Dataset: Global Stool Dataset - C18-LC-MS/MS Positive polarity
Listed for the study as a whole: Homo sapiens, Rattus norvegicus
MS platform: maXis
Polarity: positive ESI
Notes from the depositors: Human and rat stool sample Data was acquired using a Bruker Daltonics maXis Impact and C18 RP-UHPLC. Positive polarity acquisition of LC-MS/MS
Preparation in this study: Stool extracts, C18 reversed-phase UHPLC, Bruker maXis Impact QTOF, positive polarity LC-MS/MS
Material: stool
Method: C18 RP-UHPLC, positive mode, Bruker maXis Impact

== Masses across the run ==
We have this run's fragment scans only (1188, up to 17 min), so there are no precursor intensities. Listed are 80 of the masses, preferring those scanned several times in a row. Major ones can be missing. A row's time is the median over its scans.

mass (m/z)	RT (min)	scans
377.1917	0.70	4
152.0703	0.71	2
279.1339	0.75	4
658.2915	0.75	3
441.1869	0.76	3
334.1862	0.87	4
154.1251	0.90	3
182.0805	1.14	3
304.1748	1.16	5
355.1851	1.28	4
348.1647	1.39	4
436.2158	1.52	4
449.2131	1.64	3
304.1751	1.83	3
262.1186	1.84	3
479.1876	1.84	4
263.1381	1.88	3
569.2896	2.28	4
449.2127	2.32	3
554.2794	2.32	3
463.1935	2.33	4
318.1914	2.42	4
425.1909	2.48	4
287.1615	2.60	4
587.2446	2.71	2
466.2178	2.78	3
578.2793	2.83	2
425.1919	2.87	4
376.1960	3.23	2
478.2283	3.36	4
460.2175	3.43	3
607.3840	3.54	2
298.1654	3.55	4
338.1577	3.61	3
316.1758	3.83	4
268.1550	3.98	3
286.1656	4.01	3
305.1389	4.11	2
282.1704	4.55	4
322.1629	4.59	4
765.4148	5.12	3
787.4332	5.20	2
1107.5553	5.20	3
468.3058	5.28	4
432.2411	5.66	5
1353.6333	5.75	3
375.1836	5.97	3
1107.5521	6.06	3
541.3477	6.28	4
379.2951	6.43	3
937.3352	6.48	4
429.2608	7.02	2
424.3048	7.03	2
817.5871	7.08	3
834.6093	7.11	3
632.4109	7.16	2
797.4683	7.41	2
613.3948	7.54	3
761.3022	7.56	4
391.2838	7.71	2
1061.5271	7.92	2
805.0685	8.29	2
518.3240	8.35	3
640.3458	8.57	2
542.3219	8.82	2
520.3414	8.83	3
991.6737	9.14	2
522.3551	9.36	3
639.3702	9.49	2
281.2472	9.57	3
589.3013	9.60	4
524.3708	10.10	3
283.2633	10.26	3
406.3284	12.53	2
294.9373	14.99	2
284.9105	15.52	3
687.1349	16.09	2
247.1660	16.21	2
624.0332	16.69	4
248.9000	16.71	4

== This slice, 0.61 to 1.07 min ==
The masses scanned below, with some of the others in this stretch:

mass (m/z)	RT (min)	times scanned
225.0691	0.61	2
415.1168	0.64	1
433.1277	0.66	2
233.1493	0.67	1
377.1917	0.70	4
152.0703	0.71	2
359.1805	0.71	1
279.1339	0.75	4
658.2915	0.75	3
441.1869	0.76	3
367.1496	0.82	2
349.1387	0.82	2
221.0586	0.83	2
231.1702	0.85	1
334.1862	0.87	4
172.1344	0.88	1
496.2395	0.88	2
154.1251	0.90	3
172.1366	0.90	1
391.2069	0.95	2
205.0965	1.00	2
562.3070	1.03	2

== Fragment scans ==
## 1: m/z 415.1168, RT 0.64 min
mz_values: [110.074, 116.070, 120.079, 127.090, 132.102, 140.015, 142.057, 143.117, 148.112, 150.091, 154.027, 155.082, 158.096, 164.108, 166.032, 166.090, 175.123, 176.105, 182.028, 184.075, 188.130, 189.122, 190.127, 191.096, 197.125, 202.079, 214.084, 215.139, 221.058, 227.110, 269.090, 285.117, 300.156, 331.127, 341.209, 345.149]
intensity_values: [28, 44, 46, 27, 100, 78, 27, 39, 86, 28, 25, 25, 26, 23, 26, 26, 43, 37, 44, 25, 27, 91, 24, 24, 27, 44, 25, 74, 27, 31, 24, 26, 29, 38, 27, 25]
Ion formula probably C17H23N2O8S+. This ion alone may not settle the call. Estimated probability 0.86.
Peak formulas, by exact mass: 331.127 C17H19N2O5+ | 269.090 C15H13N2O3+ | 227.110 C12H19O2S+ | 215.139 C10H19N2O3+ | 214.084 C10H14O5+• | 188.130 C12H16N2+• | 184.075 C12H10NO+ | 182.028 C4H8NO7+ | 175.123 C11H15N2+ | 166.090 C6H16NO2S+ | 166.032 C8H8NOS+ | 158.096 C11H12N+ | 150.091 C9H12NO+ | 148.112 C10H14N+ | 143.117 C7H15N2O+ | 132.102 C6H14NO2+ | 116.070 C5H10NO2+

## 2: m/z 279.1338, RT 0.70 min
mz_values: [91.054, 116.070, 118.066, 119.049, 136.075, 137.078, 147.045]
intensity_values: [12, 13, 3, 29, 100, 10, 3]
Formula C14H18N2O4, ion [M+H]+. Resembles tyrosyl-proline (NC(Cc1ccc(O)cc1)C(=O)N1CCCC1C(=O)O) but not peak for peak; possibly an isomer. (Carboxylic acids and derivatives).
Peak formulas, by exact mass: 147.045 C9H7O2+ | 136.075 C8H10NO+ | 119.049 C8H7O+ | 118.066 C8H8N+ | 116.070 C5H10NO2+ | 91.054 C7H7+

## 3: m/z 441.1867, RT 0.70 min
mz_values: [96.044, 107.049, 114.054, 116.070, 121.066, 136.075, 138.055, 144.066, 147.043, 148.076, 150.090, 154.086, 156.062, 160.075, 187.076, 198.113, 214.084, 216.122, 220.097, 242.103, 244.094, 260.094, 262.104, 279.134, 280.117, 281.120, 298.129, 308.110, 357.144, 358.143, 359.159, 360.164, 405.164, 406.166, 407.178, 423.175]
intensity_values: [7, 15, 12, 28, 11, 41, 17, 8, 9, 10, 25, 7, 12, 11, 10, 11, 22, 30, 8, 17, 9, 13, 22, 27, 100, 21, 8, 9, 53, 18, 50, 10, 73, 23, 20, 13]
C20H29N2O9+; most likely C20H28N2O9 as [M+H]+. No structure assigned. Estimated probability 0.93.
Peak formulas, by exact mass: 423.175 C20H27N2O8+ (loss of H2O) | 405.164 C20H25N2O7+ (loss of 2 H2O) | 359.159 C19H23N2O5+ | 357.144 C19H21N2O5+ | 298.129 C14H20NO6+ | 280.117 C14H18NO5+ | 279.134 C14H19N2O4+ | 260.094 C17H12N2O+• | 242.103 C11H16NO5+ | 220.097 C12H14NO3+ | 216.122 C10H18NO4+ | 214.084 C10H14O5+• | 198.113 C10H16NO3+ | 187.076 C12H11O2+ | 160.075 C10H10NO+ | 154.086 C8H12NO2+ | 150.090 C9H12NO+ | 148.076 C9H10NO+ | 147.043 C9H7O2+ | 144.066 C6H10NO3+ | 138.055 C7H8NO2+ | 136.075 C8H10NO+ | 116.070 C5H10NO2+ | 114.054 C5H8NO2+ | 107.049 C7H7O+ | 96.044 C5H6NO+
Ranked candidates for C20H28N2O9 [M+H]+: O=C(CNC(Cc1ccc(O)cc1)C(=O)N1CCCC1C(=O)O)C(O)C(O)C(O)CO (in silico): 7% | O=C(O)C1CCCN1C(=O)C(Cc1ccc(O)cc1)NCC1(O)OC(CO)C(O)C1O (in silico): 6% | not listed: 87%

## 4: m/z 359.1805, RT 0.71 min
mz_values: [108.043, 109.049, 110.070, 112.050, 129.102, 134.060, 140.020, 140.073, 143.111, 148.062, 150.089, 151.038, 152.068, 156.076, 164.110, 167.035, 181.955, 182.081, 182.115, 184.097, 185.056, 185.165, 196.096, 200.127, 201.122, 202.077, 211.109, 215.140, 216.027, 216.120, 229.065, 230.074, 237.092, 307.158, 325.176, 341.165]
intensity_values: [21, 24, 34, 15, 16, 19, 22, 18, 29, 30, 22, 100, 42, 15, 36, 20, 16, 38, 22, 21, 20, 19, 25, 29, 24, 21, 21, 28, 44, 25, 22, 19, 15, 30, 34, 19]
Ion formula probably C16H27N2O7+. This ion alone may not settle the call.

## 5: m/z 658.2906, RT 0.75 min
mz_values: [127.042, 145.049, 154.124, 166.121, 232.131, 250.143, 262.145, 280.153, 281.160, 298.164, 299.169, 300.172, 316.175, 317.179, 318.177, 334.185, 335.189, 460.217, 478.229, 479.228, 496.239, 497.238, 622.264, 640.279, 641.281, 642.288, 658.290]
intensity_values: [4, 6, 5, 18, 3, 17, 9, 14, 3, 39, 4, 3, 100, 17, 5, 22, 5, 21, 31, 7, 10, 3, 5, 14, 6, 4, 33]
C27H48NO17+; most likely C27H47NO17 as [M+H]+. No structure assigned. Estimated probability 0.91.
Peak formulas, by exact mass: 658.290 C27H48NO17+ (precursor) | 640.279 C27H46NO16+ (loss of H2O) | 496.239 C21H38NO12+ | 479.228 C25H35O9+ | 478.229 C21H36NO11+ | 460.217 C21H34NO10+ | 334.185 C15H28NO7+ | 316.175 C15H26NO6+ | 298.164 C15H24NO5+ | 280.153 C15H22NO4+ | 250.143 C14H20NO3+ | 145.049 C6H9O4+

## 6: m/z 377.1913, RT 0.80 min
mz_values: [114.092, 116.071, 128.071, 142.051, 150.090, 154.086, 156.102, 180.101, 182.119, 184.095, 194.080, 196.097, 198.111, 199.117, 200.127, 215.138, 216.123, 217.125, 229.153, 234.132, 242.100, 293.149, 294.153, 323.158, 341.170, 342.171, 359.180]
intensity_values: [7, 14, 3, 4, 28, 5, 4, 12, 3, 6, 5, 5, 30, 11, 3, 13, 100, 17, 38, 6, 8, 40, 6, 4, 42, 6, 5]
C16H29N2O8+; most likely C16H28N2O8 as [M+H]+. No structure assigned. Estimated probability 0.97. Class: Carboxylic acids and derivatives.
Peak formulas, by exact mass: 359.180 C16H27N2O7+ (loss of H2O) | 341.170 C16H25N2O6+ (loss of 2 H2O) | 293.149 C15H21N2O4+ | 242.100 C11H16NO5+ | 234.132 C10H20NO5+ | 229.153 C11H21N2O3+ | 216.123 C10H18NO4+ | 215.138 C10H19N2O3+ | 198.111 C10H16NO3+ | 196.097 C10H14NO3+ | 194.080 C10H12NO3+ | 184.095 C9H14NO3+ | 180.101 C10H14NO2+ | 154.086 C8H12NO2+ | 150.090 C9H12NO+ | 116.071 C5H10NO2+ | 114.092 C6H12NO+
Ranked candidates for C16H28N2O8 [M+H]+: CC(C)C(NCC(=O)C(O)C(O)C(O)CO)C(=O)N1CCCC1C(=O)O (in silico): 14% | not listed: 86%

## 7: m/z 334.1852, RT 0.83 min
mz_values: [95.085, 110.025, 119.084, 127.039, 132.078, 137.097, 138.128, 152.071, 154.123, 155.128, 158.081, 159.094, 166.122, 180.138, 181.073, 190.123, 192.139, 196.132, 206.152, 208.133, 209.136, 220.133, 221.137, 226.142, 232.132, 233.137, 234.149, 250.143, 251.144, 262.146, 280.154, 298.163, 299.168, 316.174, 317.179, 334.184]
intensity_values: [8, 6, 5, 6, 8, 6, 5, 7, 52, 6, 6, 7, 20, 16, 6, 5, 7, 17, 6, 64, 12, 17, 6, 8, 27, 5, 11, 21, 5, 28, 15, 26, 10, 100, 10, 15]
The ion is C15H28NO7+. Estimated probability 0.99.
Peak formulas, by exact mass: 334.184 C15H28NO7+ (precursor) | 316.174 C15H26NO6+ (loss of H2O) | 298.163 C15H24NO5+ (loss of 2 H2O) | 280.154 C15H22NO4+ (loss of 3 H2O) | 250.143 C14H20NO3+ | 234.149 C14H20NO2+ | 232.132 C14H18NO2+ | 226.142 C12H20NO3+ | 220.133 C13H18NO2+ | 208.133 C12H18NO2+ | 196.132 C11H18NO2+ | 180.138 C11H18NO+ | 166.122 C10H16NO+ | 158.081 C7H12NO3+ | 154.123 C9H16NO+ | 138.128 C9H16N+ | 127.039 C6H7O3+ | 95.085 C7H11+

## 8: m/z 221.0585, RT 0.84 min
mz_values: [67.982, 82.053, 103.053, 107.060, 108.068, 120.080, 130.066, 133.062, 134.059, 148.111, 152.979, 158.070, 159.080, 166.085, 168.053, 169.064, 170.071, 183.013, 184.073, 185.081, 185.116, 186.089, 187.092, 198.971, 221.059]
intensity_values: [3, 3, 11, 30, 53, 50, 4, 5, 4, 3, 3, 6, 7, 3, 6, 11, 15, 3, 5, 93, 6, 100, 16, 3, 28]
C10H10ClN4+; most likely C10H9ClN4 as [M+H]+. No structure assigned. Estimated probability 0.91.
Peak formulas, by exact mass: 221.059 C10H10ClN4+ (precursor) | 186.089 C10H10N4+• | 185.081 C10H9N4+ (loss of HCl) | 170.071 C10H8N3+ (loss of H2ClN) | 120.080 C8H10N+ | 108.068 C6H8N2+• | 107.060 C6H7N2+ | 103.053 C8H7+
Ranked candidates for C10H9ClN4 [M+H]+: 4-N-(6-chloropyridazin-3-yl)benzene-1,4-diamine, Nc1ccc(Nc2ccc(Cl)nn2)cc1: 28% | 4-N-(5-chloropyrimidin-2-yl)benzene-1,4-diamine, Nc1ccc(Nc2ncc(Cl)cn2)cc1: 4% | Nc1ccc(Nc2nccc(Cl)n2)cc1 (in silico): 3% | not listed: 65%

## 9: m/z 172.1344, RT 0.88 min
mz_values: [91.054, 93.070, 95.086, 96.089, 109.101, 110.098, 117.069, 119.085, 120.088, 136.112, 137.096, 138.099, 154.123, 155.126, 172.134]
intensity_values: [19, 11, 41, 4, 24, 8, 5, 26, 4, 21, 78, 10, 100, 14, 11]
Tentatively gabapentin, NCC1(CC(=O)O)CCCCC1 (C9H17NO2, [M+H]+). Estimated probability 0.52.
Peak formulas, by exact mass: 172.134 C9H18NO2+ (precursor) | 154.123 C9H16NO+ (loss of H2O) | 137.096 C9H13O+ (loss of H2O + NH3) | 136.112 C9H14N+ (loss of 2 H2O) | 119.085 C9H11+ (loss of 2 H2O + NH3) | 109.101 C8H13+ (loss of CH5NO2) | 95.086 C7H11+ (loss of C2H7NO2) | 93.070 C7H9+ | 91.054 C7H7+
Ranked candidates for C9H17NO2 [M+H]+: gabapentin, NCC1(CC(=O)O)CCCCC1: 52% | not listed: 48%

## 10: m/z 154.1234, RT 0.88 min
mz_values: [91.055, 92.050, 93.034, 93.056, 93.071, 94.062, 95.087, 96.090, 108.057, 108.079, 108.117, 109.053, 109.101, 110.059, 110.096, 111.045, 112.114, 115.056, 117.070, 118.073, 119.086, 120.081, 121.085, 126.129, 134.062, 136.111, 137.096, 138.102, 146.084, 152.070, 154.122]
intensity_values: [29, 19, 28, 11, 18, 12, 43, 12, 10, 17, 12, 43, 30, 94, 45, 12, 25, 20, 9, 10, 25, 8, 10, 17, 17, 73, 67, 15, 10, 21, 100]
Ion formula probably C9H16NO+. A better scan would help confirm this.

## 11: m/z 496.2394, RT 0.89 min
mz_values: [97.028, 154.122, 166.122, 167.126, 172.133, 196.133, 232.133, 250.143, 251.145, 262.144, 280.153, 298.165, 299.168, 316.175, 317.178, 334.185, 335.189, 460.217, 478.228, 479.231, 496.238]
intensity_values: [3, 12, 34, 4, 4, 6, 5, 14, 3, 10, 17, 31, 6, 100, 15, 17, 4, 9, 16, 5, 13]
C21H38NO12+; most likely C21H37NO12 as [M+H]+. No structure assigned. Estimated probability 0.98. Class: Organooxygen compounds.
Peak formulas, by exact mass: 496.238 C21H38NO12+ (precursor) | 478.228 C21H36NO11+ (loss of H2O) | 460.217 C21H34NO10+ (loss of 2 H2O) | 334.185 C15H28NO7+ | 316.175 C15H26NO6+ | 298.165 C15H24NO5+ | 262.144 C15H20NO3+ | 250.143 C14H20NO3+ | 232.133 C14H18NO2+ | 196.133 C11H18NO2+ | 166.122 C10H16NO+ | 154.122 C9H16NO+

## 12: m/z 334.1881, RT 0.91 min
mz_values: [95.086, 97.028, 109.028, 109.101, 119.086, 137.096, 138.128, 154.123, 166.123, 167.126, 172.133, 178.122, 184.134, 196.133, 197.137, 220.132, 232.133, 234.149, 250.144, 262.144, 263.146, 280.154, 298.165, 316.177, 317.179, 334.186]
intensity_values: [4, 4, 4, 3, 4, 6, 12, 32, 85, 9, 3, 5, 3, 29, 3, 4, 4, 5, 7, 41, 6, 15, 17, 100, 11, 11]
C15H28NO7+; most likely C15H27NO7 as [M+H]+. No structure assigned. Estimated probability 0.91.
Peak formulas, by exact mass: 334.186 C15H28NO7+ (precursor) | 298.165 C15H24NO5+ (loss of 2 H2O) | 280.154 C15H22NO4+ (loss of 3 H2O) | 262.144 C15H20NO3+ | 250.144 C14H20NO3+ | 234.149 C14H20NO2+ | 220.132 C13H18NO2+ | 196.133 C11H18NO2+ | 178.122 C11H16NO+ | 166.123 C10H16NO+ | 154.123 C9H16NO+ | 138.128 C9H16N+ | 137.096 C9H13O+ | 119.086 C9H11+ | 95.086 C7H11+

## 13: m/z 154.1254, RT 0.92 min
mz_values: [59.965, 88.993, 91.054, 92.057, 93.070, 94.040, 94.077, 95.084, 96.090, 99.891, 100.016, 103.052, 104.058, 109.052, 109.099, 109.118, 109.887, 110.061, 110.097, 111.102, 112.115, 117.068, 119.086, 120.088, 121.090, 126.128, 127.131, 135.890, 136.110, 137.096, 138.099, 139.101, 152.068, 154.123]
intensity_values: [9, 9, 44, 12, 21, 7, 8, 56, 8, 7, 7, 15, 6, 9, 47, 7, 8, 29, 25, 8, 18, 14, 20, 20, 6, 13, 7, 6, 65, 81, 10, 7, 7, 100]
The ion is C9H16NO+. Estimated probability 0.92.
Peak formulas, by exact mass: 154.123 C9H16NO+ (precursor) | 137.096 C9H13O+ (loss of NH3) | 126.128 C8H16N+ (loss of CO) | 110.097 C7H12N+ (loss of C2H4O) | 110.061 C6H8NO+ (loss of C3H8) | 95.084 C7H11+ (loss of C2H5NO) | 93.070 C7H9+ (loss of C2H7NO) | 91.054 C7H7+
Ranked candidates for C9H17NO2 [M+H-H2O]+: gabapentin, NCC1(CC(=O)O)CCCCC1: 24% | not listed: 76%

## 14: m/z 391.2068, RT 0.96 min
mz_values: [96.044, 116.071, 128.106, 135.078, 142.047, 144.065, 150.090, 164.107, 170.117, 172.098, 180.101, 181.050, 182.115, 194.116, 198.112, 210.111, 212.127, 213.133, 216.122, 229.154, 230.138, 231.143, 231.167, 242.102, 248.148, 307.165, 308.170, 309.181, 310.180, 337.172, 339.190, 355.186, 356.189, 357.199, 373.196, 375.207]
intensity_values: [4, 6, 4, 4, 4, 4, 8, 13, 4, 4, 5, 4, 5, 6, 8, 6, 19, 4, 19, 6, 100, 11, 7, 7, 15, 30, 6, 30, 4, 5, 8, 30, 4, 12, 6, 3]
C17H31N2O8+; most likely C17H30N2O8 as [M+H]+. No structure assigned. Estimated probability 0.90. Class: Carboxylic acids and derivatives.
Peak formulas, by exact mass: 373.196 C17H29N2O7+ (loss of H2O) | 355.186 C17H27N2O6+ (loss of 2 H2O) | 309.181 C16H25N2O4+ | 307.165 C16H23N2O4+ | 248.148 C11H22NO5+ | 242.102 C11H16NO5+ | 230.138 C11H20NO4+ | 229.154 C11H21N2O3+ | 216.122 C10H18NO4+ | 212.127 C11H18NO3+ | 210.111 C11H16NO3+ | 198.112 C10H16NO3+ | 194.116 C11H16NO2+ | 181.050 C9H9O4+ | 180.101 C10H14NO2+ | 170.117 C9H16NO2+ | 164.107 C10H14NO+ | 150.090 C9H12NO+ | 144.065 C6H10NO3+ | 116.071 C5H10NO2+
Ranked candidates for C17H30N2O8 [M+H]+: CC(C)CC(NCC(=O)C(O)C(O)C(O)CO)C(=O)N1CCCC1C(=O)O (in silico): 17% | CCC(C)C(NCC(=O)C(O)C(O)C(O)CO)C(=O)N1CCCC1C(=O)O (in silico): 3% | not listed: 80%

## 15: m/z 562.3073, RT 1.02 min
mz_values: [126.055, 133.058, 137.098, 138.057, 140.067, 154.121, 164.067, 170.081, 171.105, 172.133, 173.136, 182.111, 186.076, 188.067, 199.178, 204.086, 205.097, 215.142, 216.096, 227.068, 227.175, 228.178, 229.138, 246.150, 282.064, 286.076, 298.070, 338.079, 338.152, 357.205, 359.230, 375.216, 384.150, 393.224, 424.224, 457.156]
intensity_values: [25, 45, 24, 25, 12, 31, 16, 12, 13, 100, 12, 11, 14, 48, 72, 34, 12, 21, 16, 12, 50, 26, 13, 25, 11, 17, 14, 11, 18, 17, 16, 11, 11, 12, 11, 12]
Fragments with one fitting formula: 170.081 C8H12NO3+, 126.055 C6H8NO2+. No confident formula. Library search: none.

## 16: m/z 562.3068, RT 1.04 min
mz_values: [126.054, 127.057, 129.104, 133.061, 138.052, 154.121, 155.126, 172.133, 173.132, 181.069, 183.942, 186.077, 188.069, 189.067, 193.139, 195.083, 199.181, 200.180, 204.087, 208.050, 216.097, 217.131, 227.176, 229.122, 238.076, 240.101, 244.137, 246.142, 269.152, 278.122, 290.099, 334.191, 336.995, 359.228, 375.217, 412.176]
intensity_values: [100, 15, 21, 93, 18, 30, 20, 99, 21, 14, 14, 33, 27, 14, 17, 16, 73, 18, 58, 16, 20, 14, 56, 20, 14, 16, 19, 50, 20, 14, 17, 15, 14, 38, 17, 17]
Precursor loses C8H13NO5 to 359.228. Fragments with one fitting formula: 173.132 C13H17+. No confident formula. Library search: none.

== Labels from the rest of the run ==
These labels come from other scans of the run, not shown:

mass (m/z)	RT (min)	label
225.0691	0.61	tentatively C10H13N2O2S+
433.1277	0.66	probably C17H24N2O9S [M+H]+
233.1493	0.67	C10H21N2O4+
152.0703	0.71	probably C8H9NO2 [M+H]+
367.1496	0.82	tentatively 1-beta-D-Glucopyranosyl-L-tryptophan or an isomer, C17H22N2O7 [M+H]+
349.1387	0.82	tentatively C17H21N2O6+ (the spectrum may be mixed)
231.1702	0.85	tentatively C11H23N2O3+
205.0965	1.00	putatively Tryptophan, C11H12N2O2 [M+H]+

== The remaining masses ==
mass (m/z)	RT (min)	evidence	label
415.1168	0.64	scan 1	tentatively C17H23N2O8S+
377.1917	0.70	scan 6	probably C16H28N2O8 [M+H]+
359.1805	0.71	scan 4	tentatively C16H27N2O7+
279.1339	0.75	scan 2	tentatively tyrosyl-proline or an isomer, C14H18N2O4 [M+H]+
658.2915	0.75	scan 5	probably C27H47NO17 [M+H]+
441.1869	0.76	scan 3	probably C20H28N2O9 [M+H]+
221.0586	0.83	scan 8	probably C10H9ClN4 [M+H]+
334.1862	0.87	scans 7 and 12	probably C15H27NO7 [M+H]+
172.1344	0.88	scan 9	tentatively gabapentin, C9H17NO2 [M+H]+
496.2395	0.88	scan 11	probably C21H37NO12 [M+H]+
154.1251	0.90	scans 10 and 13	tentatively C9H16NO+
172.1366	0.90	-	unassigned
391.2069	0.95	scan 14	probably C17H30N2O8 [M+H]+
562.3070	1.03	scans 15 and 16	unassigned